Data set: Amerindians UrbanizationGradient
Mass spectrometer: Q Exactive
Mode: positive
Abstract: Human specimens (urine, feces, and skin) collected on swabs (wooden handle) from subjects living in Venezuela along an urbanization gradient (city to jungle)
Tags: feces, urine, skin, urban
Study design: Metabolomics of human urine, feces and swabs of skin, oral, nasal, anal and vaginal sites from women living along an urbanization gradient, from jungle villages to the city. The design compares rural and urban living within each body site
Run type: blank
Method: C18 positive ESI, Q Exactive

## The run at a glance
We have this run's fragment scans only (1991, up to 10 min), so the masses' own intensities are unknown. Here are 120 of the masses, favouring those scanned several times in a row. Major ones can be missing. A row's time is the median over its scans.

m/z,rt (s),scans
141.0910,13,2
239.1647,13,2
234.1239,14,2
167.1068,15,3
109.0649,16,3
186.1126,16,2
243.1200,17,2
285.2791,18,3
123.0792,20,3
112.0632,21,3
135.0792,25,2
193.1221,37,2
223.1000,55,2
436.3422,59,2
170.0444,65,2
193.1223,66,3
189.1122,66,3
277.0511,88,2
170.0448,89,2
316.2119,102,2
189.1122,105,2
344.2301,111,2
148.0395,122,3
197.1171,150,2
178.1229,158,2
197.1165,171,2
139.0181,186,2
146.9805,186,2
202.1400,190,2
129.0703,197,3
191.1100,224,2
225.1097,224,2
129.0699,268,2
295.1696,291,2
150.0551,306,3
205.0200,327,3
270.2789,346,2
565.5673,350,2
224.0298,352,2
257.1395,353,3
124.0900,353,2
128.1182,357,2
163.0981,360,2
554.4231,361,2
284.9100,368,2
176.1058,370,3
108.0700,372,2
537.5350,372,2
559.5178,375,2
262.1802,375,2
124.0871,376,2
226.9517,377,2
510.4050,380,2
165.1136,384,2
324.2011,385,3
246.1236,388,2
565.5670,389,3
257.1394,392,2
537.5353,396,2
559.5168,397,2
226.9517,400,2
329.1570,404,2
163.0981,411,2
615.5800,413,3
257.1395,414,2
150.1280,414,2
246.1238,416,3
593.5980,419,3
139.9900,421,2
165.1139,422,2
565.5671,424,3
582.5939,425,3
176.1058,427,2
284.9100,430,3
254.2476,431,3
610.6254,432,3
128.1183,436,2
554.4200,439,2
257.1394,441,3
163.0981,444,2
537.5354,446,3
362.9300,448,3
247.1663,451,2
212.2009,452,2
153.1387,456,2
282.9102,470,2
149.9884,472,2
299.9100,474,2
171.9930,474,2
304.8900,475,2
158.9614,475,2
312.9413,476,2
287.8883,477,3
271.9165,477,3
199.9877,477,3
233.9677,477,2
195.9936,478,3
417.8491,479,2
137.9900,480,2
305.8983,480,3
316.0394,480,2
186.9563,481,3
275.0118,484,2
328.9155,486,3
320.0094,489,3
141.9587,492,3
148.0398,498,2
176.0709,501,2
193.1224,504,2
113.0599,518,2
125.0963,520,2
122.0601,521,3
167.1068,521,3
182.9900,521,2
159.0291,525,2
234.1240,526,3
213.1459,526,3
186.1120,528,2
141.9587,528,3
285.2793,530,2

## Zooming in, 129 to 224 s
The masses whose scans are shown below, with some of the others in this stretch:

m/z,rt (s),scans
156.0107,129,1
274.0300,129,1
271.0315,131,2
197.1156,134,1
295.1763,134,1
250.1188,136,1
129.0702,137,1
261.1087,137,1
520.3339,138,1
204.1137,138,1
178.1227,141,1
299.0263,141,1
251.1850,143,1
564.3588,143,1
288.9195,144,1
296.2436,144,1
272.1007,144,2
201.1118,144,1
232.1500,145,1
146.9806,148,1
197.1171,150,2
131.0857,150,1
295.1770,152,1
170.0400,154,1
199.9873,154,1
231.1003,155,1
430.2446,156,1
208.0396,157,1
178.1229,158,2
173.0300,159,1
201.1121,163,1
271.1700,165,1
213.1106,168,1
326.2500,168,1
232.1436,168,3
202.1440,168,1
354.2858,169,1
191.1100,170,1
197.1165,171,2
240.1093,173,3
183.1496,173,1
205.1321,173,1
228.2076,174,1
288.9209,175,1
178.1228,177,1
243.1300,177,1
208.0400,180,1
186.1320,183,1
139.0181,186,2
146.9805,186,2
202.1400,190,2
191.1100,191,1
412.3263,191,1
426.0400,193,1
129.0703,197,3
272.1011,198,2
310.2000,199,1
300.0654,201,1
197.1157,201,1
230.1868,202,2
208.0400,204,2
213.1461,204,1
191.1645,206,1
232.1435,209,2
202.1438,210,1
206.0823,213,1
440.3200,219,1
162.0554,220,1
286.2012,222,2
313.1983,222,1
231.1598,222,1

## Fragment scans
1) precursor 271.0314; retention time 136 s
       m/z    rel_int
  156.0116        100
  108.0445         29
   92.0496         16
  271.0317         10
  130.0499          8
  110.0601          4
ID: [M+H]+ of C9H10N4O2S2. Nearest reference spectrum sulfamethizole, Cc1nnc(NS(=O)(=O)c2ccc(N)cc2)s1; the fit is partial, so an isomer is as likely. Class: Benzenoids / Benzene and substituted derivatives.
Annotated peaks: 271.0317: C9H11N4O2S2+ precursor | 156.0116: C6H6NO2S+ | 110.0601: C6H8NO+ | 108.0445: C6H6NO+ | 92.0496: C6H6N+

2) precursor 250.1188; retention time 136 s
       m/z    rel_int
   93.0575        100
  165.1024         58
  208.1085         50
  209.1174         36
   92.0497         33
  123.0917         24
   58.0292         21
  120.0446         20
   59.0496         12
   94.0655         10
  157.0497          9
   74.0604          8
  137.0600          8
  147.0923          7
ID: C12H16N3O3+; most likely C12H15N3O3 as [M+H]+. No structure assigned.
Annotated peaks: 208.1085: C10H14N3O2+ loss of C2H2O | 165.1024: C9H13N2O+ loss of C3H3NO2 | 147.0923: C9H11N2+ | 137.0600: C8H9O2+ | 123.0917: C7H11N2+ | 120.0446: C7H6NO+ | 94.0655: C6H8N+ | 93.0575: C6H7N+• | 92.0497: C6H6N+ | 74.0604: C3H8NO+ | 59.0496: C3H7O+ | 58.0292: C2H4NO+

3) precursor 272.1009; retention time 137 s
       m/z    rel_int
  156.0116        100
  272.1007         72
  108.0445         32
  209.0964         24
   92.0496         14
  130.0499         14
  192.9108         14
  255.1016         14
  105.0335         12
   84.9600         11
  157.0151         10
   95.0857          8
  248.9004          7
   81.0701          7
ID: By mass alone: 130.0499 C5H8NO3+, 108.0445 C6H6NO+, 95.0857 C7H11+, 92.0496 C6H6N+, 81.0701 C6H9+.

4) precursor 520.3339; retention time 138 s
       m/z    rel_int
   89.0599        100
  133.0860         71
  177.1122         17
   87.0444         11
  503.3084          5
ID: Putatively undecaethylene glycol (C22H46O12, [M+NH4]+): OCCOCCOCCOCCOCCOCCOCCOCCOCCOCCOCCO No standard was run, so an isomer is possible. (Organic oxygen compounds > Organooxygen compounds).
Annotated peaks: 503.3084: C22H47O12+ loss of NH3 | 177.1122: C8H17O4+ (*CCOCCOCCOCCO) | 133.0860: C6H13O3+ (*CCOCCOCCO) | 89.0599: C4H9O2+ (*CCOCCO) | 87.0444: C4H7O2+

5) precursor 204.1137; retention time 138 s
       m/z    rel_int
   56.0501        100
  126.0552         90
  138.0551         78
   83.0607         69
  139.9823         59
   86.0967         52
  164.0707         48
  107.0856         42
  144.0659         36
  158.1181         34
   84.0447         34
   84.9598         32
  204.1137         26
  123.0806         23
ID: Tentatively 4-Aminoantipyrine, Cc1c(N)c(=O)n(-c2ccccc2)n1C or a related isomer (C11H13N3O, [M+H]+).

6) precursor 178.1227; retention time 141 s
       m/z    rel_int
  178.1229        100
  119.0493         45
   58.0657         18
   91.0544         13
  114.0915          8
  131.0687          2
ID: Composition C11H16NO+; not identified further.
Candidates for C11H16NO [M]+, with the chance of each: (3-formylphenyl)methyl-trimethylazanium, C[N+](C)(C)Cc1cccc(C=O)c1: 0.30 | (2-formylphenyl)methyl-trimethylazanium, C[N+](C)(C)Cc1ccccc1C=O: 0.27 | trimethyl(phenacyl)azanium, C[N+](C)(C)CC(=O)c1ccccc1: 0.16 | (4-formylphenyl)methyl-trimethylazanium, C[N+](C)(C)Cc1ccc(C=O)cc1: 0.04 | something else: 0.23
Annotated peaks: 178.1229: C11H16NO+ precursor | 119.0493: C8H7O+ loss of C3H9N | 114.0915: C6H12NO+ loss of C5H4 | 91.0544: C7H7+ loss of C4H9NO | 58.0657: C3H8N+

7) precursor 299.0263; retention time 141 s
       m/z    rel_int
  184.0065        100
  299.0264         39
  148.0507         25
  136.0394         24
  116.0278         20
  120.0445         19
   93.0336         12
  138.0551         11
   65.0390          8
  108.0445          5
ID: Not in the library, but it fragments like sulfamethizole (Cc1nnc(NS(=O)(=O)c2ccc(N)cc2)s1) offset by +27.9949 = +CO. (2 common, 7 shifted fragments) Ion C10H11N4O3S2+, neutral C10H10N4O3S2. The link is tentative.
Annotated peaks: 299.0264: C10H11N4O3S2+ precursor | 184.0065: C7H6NO3S+ | 148.0507: C7H6N3O+ | 138.0551: C7H8NO2+ | 136.0394: C7H6NO2+ | 120.0445: C7H6NO+ | 116.0278: C3H6N3S+ | 108.0445: C6H6NO+ | 93.0336: C6H5O+ | 65.0390: C5H5+

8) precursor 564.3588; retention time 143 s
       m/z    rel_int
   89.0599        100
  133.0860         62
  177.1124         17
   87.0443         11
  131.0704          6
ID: Level 2: dodecaethylene glycol | C24H50O13 | [M+NH4]+ | OCCOCCOCCOCCOCCOCCOCCOCCOCCOCCOCCOCCO Isomers are not excluded. Compound class: Organic oxygen compounds > Organooxygen compounds.
Annotated peaks: 177.1124: C8H17O4+ (*CCOCCOCCOCCO) | 133.0860: C6H13O3+ (*CCOCCOCCO) | 131.0704: C6H11O3+ | 89.0599: C4H9O2+ (*CCOCCO) | 87.0443: C4H7O2+

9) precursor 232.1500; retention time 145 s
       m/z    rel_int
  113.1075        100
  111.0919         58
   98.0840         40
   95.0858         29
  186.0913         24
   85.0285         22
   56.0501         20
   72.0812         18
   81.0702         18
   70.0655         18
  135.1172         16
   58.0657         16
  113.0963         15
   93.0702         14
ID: By mass alone: 113.0963 C7H13O+, 111.0919 C6H11N2+, 95.0858 C7H11+, 81.0702 C6H9+, 72.0812 C4H10N+, 70.0655 C4H8N+, 58.0657 C3H8N+, 56.0501 C3H6N+. Often a marker: 70.0655 (proline immonium); isomers are possible.

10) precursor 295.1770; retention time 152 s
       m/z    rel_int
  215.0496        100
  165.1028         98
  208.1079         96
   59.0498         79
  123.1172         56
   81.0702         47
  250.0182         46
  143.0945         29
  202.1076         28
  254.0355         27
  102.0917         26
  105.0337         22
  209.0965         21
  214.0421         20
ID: By mass alone: 165.1028 C9H13N2O+, 123.1172 C9H15+, 102.0917 C5H12NO+, 81.0702 C6H9+, 59.0498 C3H7O+.

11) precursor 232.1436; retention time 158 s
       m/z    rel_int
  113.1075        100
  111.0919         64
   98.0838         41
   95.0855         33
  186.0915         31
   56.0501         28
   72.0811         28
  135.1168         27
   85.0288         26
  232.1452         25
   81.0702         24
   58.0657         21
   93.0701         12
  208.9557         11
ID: Tentatively Aminopyrine, Cc1c(N(C)C)c(=O)n(-c2ccccc2)n1C or a related isomer (C13H17N3O, [M+H]+).
Candidates for C13H17N3O [M+H]+, with the chance of each: Aminopyrine, Cc1c(N(C)C)c(=O)n(-c2ccccc2)n1C: 0.45 | something else: 0.55
Annotated peaks: 232.1452: C13H18N3O+ precursor | 186.0915: C12H12NO+ loss of CH6N2 | 135.1168: C10H15+ loss of C3H3N3O | 113.1075: C6H13N2+ | 111.0919: C6H11N2+ | 95.0855: C7H11+ | 93.0701: C7H9+ | 81.0702: C6H9+ | 72.0811: C4H10N+ | 58.0657: C3H8N+ | 56.0501: C3H6N+

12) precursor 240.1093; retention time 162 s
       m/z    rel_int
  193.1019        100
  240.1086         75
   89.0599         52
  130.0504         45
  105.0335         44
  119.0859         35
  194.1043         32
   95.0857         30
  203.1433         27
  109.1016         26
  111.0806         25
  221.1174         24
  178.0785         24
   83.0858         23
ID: By mass alone: 119.0859 C9H11+, 111.0806 C7H11O+, 109.1016 C8H13+, 95.0857 C7H11+, 89.0599 C4H9O2+, 83.0858 C6H11+. Often a marker: 89.0599 (polyethylene glycol unit); isomers are possible.

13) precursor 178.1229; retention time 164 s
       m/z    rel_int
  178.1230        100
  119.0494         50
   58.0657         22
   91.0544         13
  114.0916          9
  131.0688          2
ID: Composition C11H16NO+; not identified further.
Candidates for C11H16NO [M]+, with the chance of each: (3-formylphenyl)methyl-trimethylazanium, C[N+](C)(C)Cc1cccc(C=O)c1: 0.30 | (2-formylphenyl)methyl-trimethylazanium, C[N+](C)(C)Cc1ccccc1C=O: 0.27 | trimethyl(phenacyl)azanium, C[N+](C)(C)CC(=O)c1ccccc1: 0.16 | (4-formylphenyl)methyl-trimethylazanium, C[N+](C)(C)Cc1ccc(C=O)cc1: 0.04 | something else: 0.23
Annotated peaks: 178.1230: C11H16NO+ precursor | 119.0494: C8H7O+ loss of C3H9N | 114.0916: C6H12NO+ loss of C5H4 | 91.0544: C7H7+ loss of C4H9NO | 58.0657: C3H8N+

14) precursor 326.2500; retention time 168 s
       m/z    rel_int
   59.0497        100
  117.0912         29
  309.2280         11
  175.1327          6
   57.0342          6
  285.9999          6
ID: By mass alone: 117.0912 C6H13O2+, 59.0497 C3H7O+, 57.0342 C3H5O+.

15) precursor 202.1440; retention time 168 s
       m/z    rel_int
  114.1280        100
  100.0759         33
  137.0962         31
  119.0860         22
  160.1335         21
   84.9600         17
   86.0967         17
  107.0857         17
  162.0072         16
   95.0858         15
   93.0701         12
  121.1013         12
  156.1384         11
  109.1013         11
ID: C10H20NO3+; most likely C10H19NO3 as [M+H]+. No structure assigned. Class: Carboxylic acids and derivatives.
Candidates for C10H19NO3 [M+H]+, with the chance of each: N-Acetylaminooctanoic acid, CCCCCCC(NC(C)=O)C(=O)O: 0.44 | something else: 0.56
Annotated peaks: 160.1335: C8H18NO2+ loss of C2H2O | 156.1384: C9H18NO+ loss of CH2O2 | 137.0962: C9H13O+ | 121.1013: C9H13+ | 119.0860: C9H11+ | 114.1280: C7H16N+ loss of C3H4O3 | 109.1013: C8H13+ loss of C2H7NO3 | 107.0857: C8H11+ | 100.0759: C5H10NO+ | 95.0858: C7H11+ | 93.0701: C7H9+ | 86.0967: C5H12N+

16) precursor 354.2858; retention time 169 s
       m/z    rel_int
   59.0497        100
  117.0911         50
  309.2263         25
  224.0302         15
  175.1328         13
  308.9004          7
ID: C17H40NO6+; most likely C17H36O6 as [M+NH4]+. No structure assigned. Class: Organooxygen compounds.
Candidates for C17H36O6 [M+NH4]+, with the chance of each: CCOCC(C)OCC(C)OCC(C)OCC(C)OCC(C)O: 0.46 | CCOC(C)COC(C)COC(C)COC(C)COC(C)CO: 0.29 | something else: 0.25
Annotated peaks: 309.2263: C15H33O6+ loss of C2H7N | 175.1328: C9H19O3+ | 117.0911: C6H13O2+ | 59.0497: C3H7O+

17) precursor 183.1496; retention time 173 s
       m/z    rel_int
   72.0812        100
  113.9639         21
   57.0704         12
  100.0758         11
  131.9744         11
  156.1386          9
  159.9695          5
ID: Composition C10H19N2O+; not identified further.
Annotated peaks: 156.1386: C9H18NO+ loss of HCN | 100.0758: C5H10NO+ loss of C5H9N | 72.0812: C4H10N+ | 57.0704: C4H9+

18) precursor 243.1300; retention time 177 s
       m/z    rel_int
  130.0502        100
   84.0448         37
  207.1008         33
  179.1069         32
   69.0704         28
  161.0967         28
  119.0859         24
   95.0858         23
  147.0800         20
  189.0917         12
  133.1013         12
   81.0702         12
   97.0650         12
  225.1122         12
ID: By mass alone: 69.0704 C5H9+.

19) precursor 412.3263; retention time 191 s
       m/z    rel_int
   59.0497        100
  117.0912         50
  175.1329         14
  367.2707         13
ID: C20H46NO7+; most likely C20H42O7 as [M+NH4]+. No structure assigned. Class: Organooxygen compounds.
Candidates for C20H42O7 [M+NH4]+, with the chance of each: CCOC(C)COC(C)COC(C)COC(C)COC(C)COC(C)CO: 0.24 | CCOCC(C)OCC(C)OCC(C)OCC(C)OCC(C)OCC(C)O: 0.20 | something else: 0.56
Annotated peaks: 367.2707: C18H39O7+ loss of C2H7N | 175.1329: C9H19O3+ | 117.0912: C6H13O2+ | 59.0497: C3H7O+

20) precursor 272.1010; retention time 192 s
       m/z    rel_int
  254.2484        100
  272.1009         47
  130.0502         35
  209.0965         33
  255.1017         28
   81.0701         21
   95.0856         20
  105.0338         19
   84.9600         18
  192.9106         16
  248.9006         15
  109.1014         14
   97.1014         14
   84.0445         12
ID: By mass alone: 130.0502 C5H8NO3+, 109.1014 C8H13+, 97.1014 C7H13+, 95.0856 C7H11+, 84.0445 C4H6NO+, 81.0701 C6H9+.

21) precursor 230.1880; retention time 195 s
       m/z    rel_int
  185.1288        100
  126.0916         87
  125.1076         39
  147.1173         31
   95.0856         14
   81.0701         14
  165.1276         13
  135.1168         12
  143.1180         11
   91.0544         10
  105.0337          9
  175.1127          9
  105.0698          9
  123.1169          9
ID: By mass alone: 143.1180 C7H15N2O+, 135.1168 C10H15+, 126.0916 C7H12NO+, 125.1076 C7H13N2+, 123.1169 C9H15+, 95.0856 C7H11+, 81.0701 C6H9+.

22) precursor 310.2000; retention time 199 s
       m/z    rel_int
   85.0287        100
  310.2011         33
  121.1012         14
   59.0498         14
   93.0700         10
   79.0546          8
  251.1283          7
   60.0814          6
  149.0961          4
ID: acylcarnitine; CAR 10:3; C17H27NO4; [M+H]+. The chain is known only by its carbons and double bonds.
Annotated peaks: 310.2011: C17H28NO4+ precursor | 251.1283: C14H19O4+ loss of C3H9N | 149.0961: C10H13O+ | 121.1012: C9H13+ | 93.0700: C7H9+ | 85.0287: C4H5O2+ | 79.0546: C6H7+ | 60.0814: C3H10N+ | 59.0498: C3H7O+

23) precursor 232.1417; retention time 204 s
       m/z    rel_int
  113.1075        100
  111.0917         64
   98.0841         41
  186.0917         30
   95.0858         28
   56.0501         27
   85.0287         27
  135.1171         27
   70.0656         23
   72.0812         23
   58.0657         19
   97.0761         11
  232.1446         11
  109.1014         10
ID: Likely Aminopyrine, Cc1c(N(C)C)c(=O)n(-c2ccccc2)n1C or a close isomer (C13H17N3O, [M+H]+).
Candidates for C13H17N3O [M+H]+, with the chance of each: Aminopyrine, Cc1c(N(C)C)c(=O)n(-c2ccccc2)n1C: 0.15 | something else: 0.85
Annotated peaks: 232.1446: C13H18N3O+ precursor | 186.0917: C12H12NO+ loss of CH6N2 | 135.1171: C10H15+ loss of C3H3N3O | 113.1075: C6H13N2+ | 111.0917: C6H11N2+ | 109.1014: C8H13+ | 97.0761: C5H9N2+ | 95.0858: C7H11+ | 72.0812: C4H10N+ | 70.0656: C4H8N+ | 58.0657: C3H8N+ | 56.0501: C3H6N+

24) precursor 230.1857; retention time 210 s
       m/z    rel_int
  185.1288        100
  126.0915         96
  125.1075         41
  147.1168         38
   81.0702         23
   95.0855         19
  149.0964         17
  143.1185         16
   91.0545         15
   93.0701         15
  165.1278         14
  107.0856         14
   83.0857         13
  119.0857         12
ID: Best ion formula, uncertain: C11H24N3O2+. The call may need more than this one scan.
Annotated peaks: 185.1288: C9H17N2O2+ loss of C2H7N | 143.1185: C7H15N2O+ loss of C4H9NO | 126.0915: C7H12NO+ | 125.1075: C7H13N2+ | 119.0857: C9H11+ | 107.0856: C8H11+ | 95.0855: C7H11+ | 93.0701: C7H9+ | 91.0545: C7H7+ | 83.0857: C6H11+ | 81.0702: C6H9+

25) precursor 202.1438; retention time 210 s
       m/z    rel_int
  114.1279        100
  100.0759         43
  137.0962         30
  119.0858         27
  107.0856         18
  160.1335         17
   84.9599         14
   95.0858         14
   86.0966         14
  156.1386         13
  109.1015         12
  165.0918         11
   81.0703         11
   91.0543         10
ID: C10H20NO3+; most likely C10H19NO3 as [M+H]+. No structure assigned. Class: Carboxylic acids and derivatives.
Candidates for C10H19NO3 [M+H]+, with the chance of each: N-Acetylaminooctanoic acid, CCCCCCC(NC(C)=O)C(=O)O: 0.44 | something else: 0.56
Annotated peaks: 160.1335: C8H18NO2+ loss of C2H2O | 156.1386: C9H18NO+ loss of CH2O2 | 137.0962: C9H13O+ | 119.0858: C9H11+ | 114.1279: C7H16N+ loss of C3H4O3 | 109.1015: C8H13+ loss of C2H7NO3 | 107.0856: C8H11+ | 100.0759: C5H10NO+ | 95.0858: C7H11+ | 91.0543: C7H7+ | 86.0966: C5H12N+ | 81.0703: C6H9+

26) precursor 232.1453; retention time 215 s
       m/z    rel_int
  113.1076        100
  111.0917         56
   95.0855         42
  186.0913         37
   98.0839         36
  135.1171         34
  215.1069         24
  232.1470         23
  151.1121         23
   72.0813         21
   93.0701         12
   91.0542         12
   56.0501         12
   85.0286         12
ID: Aminopyrine, Cc1c(N(C)C)c(=O)n(-c2ccccc2)n1C; C13H17N3O, [M+H]+. No standard was run.
Candidates for C13H17N3O [M+H]+, with the chance of each: Aminopyrine, Cc1c(N(C)C)c(=O)n(-c2ccccc2)n1C: 0.95 | something else: 0.05
Annotated peaks: 232.1470: C13H18N3O+ precursor | 186.0913: C12H12NO+ loss of CH6N2 | 151.1121: C10H15O+ loss of C3H3N3 | 135.1171: C10H15+ loss of C3H3N3O | 113.1076: C6H13N2+ | 111.0917: C6H11N2+ | 95.0855: C7H11+ | 93.0701: C7H9+ | 91.0542: C7H7+ | 72.0813: C4H10N+ | 56.0501: C3H6N+

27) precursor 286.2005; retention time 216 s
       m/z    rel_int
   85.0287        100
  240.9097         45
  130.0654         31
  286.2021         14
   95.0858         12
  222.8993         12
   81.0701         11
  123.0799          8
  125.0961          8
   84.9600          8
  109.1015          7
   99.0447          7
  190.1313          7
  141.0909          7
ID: Composition C15H28NO4+; not identified further. Class: Fatty Acyls.
Annotated peaks: 286.2021: C15H28NO4+ precursor | 141.0909: C8H13O2+ | 130.0654: C9H8N+ | 125.0961: C8H13O+ | 123.0799: C8H11O+ | 109.1015: C8H13+ | 99.0447: C5H7O2+ | 95.0858: C7H11+ | 85.0287: C4H5O2+ | 81.0701: C6H9+

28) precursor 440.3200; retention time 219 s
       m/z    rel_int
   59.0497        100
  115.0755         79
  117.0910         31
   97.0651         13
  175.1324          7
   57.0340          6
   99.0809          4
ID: C21H46NO8+; most likely C21H42O8 as [M+NH4]+. No structure assigned. Class: Organooxygen compounds.
Candidates for C21H42O8 [M+NH4]+, with the chance of each: CC(O)COC(C)COC(C)COC(C)COC(C)COC(C)COCC1CO1 (in silico): 0.10 | CC(=O)COC(C)COC(C)COC(C)COC(C)COC(C)COC(C)CO (in silico): 0.03 | something else: 0.87
Annotated peaks: 175.1324: C9H19O3+ | 117.0910: C6H13O2+ | 115.0755: C6H11O2+ | 99.0809: C6H11O+ | 97.0651: C6H9O+ | 59.0497: C3H7O+ | 57.0340: C3H5O+

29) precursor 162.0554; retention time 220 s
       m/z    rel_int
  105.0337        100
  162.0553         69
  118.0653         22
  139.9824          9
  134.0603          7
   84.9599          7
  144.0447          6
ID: Composition C9H8NO2+; not identified further.
Candidates, with the chance of each: 2-phenyloxazol-5(4H)-one, O=C1CN=C(c2ccccc2)O1 as [M+H]+: 0.14 | Hippuric acid, O=C(O)CNC(=O)c1ccccc1 as [M+H-H2O]+: 0.05 | something else: 0.81
Annotated peaks: 162.0553: C9H8NO2+ precursor | 144.0447: C9H6NO+ loss of H2O | 134.0603: C8H8NO+ loss of CO | 118.0653: C8H8N+ loss of CO2 | 105.0337: C7H5O+ loss of C2H3NO

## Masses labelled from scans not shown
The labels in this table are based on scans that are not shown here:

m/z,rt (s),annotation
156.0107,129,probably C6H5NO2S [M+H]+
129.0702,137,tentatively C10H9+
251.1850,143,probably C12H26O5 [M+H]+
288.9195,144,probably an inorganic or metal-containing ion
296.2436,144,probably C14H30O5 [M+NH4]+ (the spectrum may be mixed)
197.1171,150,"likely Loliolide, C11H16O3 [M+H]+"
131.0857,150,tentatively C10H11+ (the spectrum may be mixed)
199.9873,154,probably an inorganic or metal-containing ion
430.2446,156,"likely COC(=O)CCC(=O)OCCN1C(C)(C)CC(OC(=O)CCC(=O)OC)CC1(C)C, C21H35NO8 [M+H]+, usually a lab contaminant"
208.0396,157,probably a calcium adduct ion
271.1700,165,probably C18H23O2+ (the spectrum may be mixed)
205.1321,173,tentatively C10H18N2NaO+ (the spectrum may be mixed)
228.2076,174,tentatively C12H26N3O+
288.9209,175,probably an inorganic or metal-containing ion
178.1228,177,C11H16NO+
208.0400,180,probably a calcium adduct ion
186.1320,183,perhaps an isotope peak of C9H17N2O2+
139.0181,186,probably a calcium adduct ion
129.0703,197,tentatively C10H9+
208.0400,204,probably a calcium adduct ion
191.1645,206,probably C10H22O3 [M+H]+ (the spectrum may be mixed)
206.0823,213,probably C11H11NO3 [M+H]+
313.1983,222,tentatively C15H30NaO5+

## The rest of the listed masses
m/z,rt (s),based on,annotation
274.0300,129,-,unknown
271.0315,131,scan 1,"tentatively sulfamethizole or an isomer, C9H10N4O2S2 [M+H]+, often an added standard"
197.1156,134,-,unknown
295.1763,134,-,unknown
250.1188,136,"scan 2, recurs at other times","probably C12H15N3O3 [M+H]+ (perhaps background, or a peak's tail)"
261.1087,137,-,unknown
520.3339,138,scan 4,"putatively undecaethylene glycol, C22H46O12 [M+NH4]+, usually a lab contaminant"
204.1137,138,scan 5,"tentatively 4-Aminoantipyrine or an isomer, C11H13N3O [M+H]+"
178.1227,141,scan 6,C11H16NO+
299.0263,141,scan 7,C10H11N4O3S2+
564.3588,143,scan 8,"putatively dodecaethylene glycol, C24H50O13 [M+NH4]+, usually a lab contaminant"
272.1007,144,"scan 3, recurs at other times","unknown (perhaps background, or a peak's tail)"
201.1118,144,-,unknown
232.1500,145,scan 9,unknown
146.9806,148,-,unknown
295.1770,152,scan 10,unknown
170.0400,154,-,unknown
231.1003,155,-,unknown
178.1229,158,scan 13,C11H16NO+
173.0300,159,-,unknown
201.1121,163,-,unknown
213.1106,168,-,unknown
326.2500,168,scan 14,unknown
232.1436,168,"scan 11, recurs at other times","tentatively Aminopyrine or an isomer, C13H17N3O [M+H]+ (perhaps background, or a peak's tail)"
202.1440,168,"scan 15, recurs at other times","probably C10H19NO3 [M+H]+ (perhaps background, or a peak's tail)"
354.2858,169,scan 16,probably C17H36O6 [M+NH4]+
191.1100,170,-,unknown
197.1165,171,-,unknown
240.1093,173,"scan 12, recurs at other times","unknown (perhaps background, or a peak's tail)"
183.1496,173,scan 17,C10H19N2O+
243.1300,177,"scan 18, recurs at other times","unknown (perhaps background, or a peak's tail)"
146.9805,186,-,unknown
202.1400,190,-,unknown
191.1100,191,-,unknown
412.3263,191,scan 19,probably C20H42O7 [M+NH4]+
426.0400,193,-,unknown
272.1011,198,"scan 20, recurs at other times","unknown (perhaps background, or a peak's tail)"
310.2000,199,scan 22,"CAR 10:3, C17H27NO4 [M+H]+"
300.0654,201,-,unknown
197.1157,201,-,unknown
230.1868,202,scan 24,tentatively C11H24N3O2+
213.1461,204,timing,probably [M+Na]+ of the molecule that gives 191.1645 (C10H22O3)
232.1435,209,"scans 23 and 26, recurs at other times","likely Aminopyrine or an isomer, C13H17N3O [M+H]+ (perhaps background, or a peak's tail)"
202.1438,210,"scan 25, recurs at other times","probably C10H19NO3 [M+H]+ (perhaps background, or a peak's tail)"
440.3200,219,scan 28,probably C21H42O8 [M+NH4]+
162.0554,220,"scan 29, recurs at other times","C9H8NO2+ (perhaps background, or a peak's tail)"
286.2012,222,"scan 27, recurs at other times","C15H28NO4+ (perhaps background, or a peak's tail)"
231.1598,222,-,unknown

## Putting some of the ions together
- At 206 s, 2 masses probably come from one molecule, C10H22O3: 191.1645 [M+H]+ and 213.1461 [M+Na]+.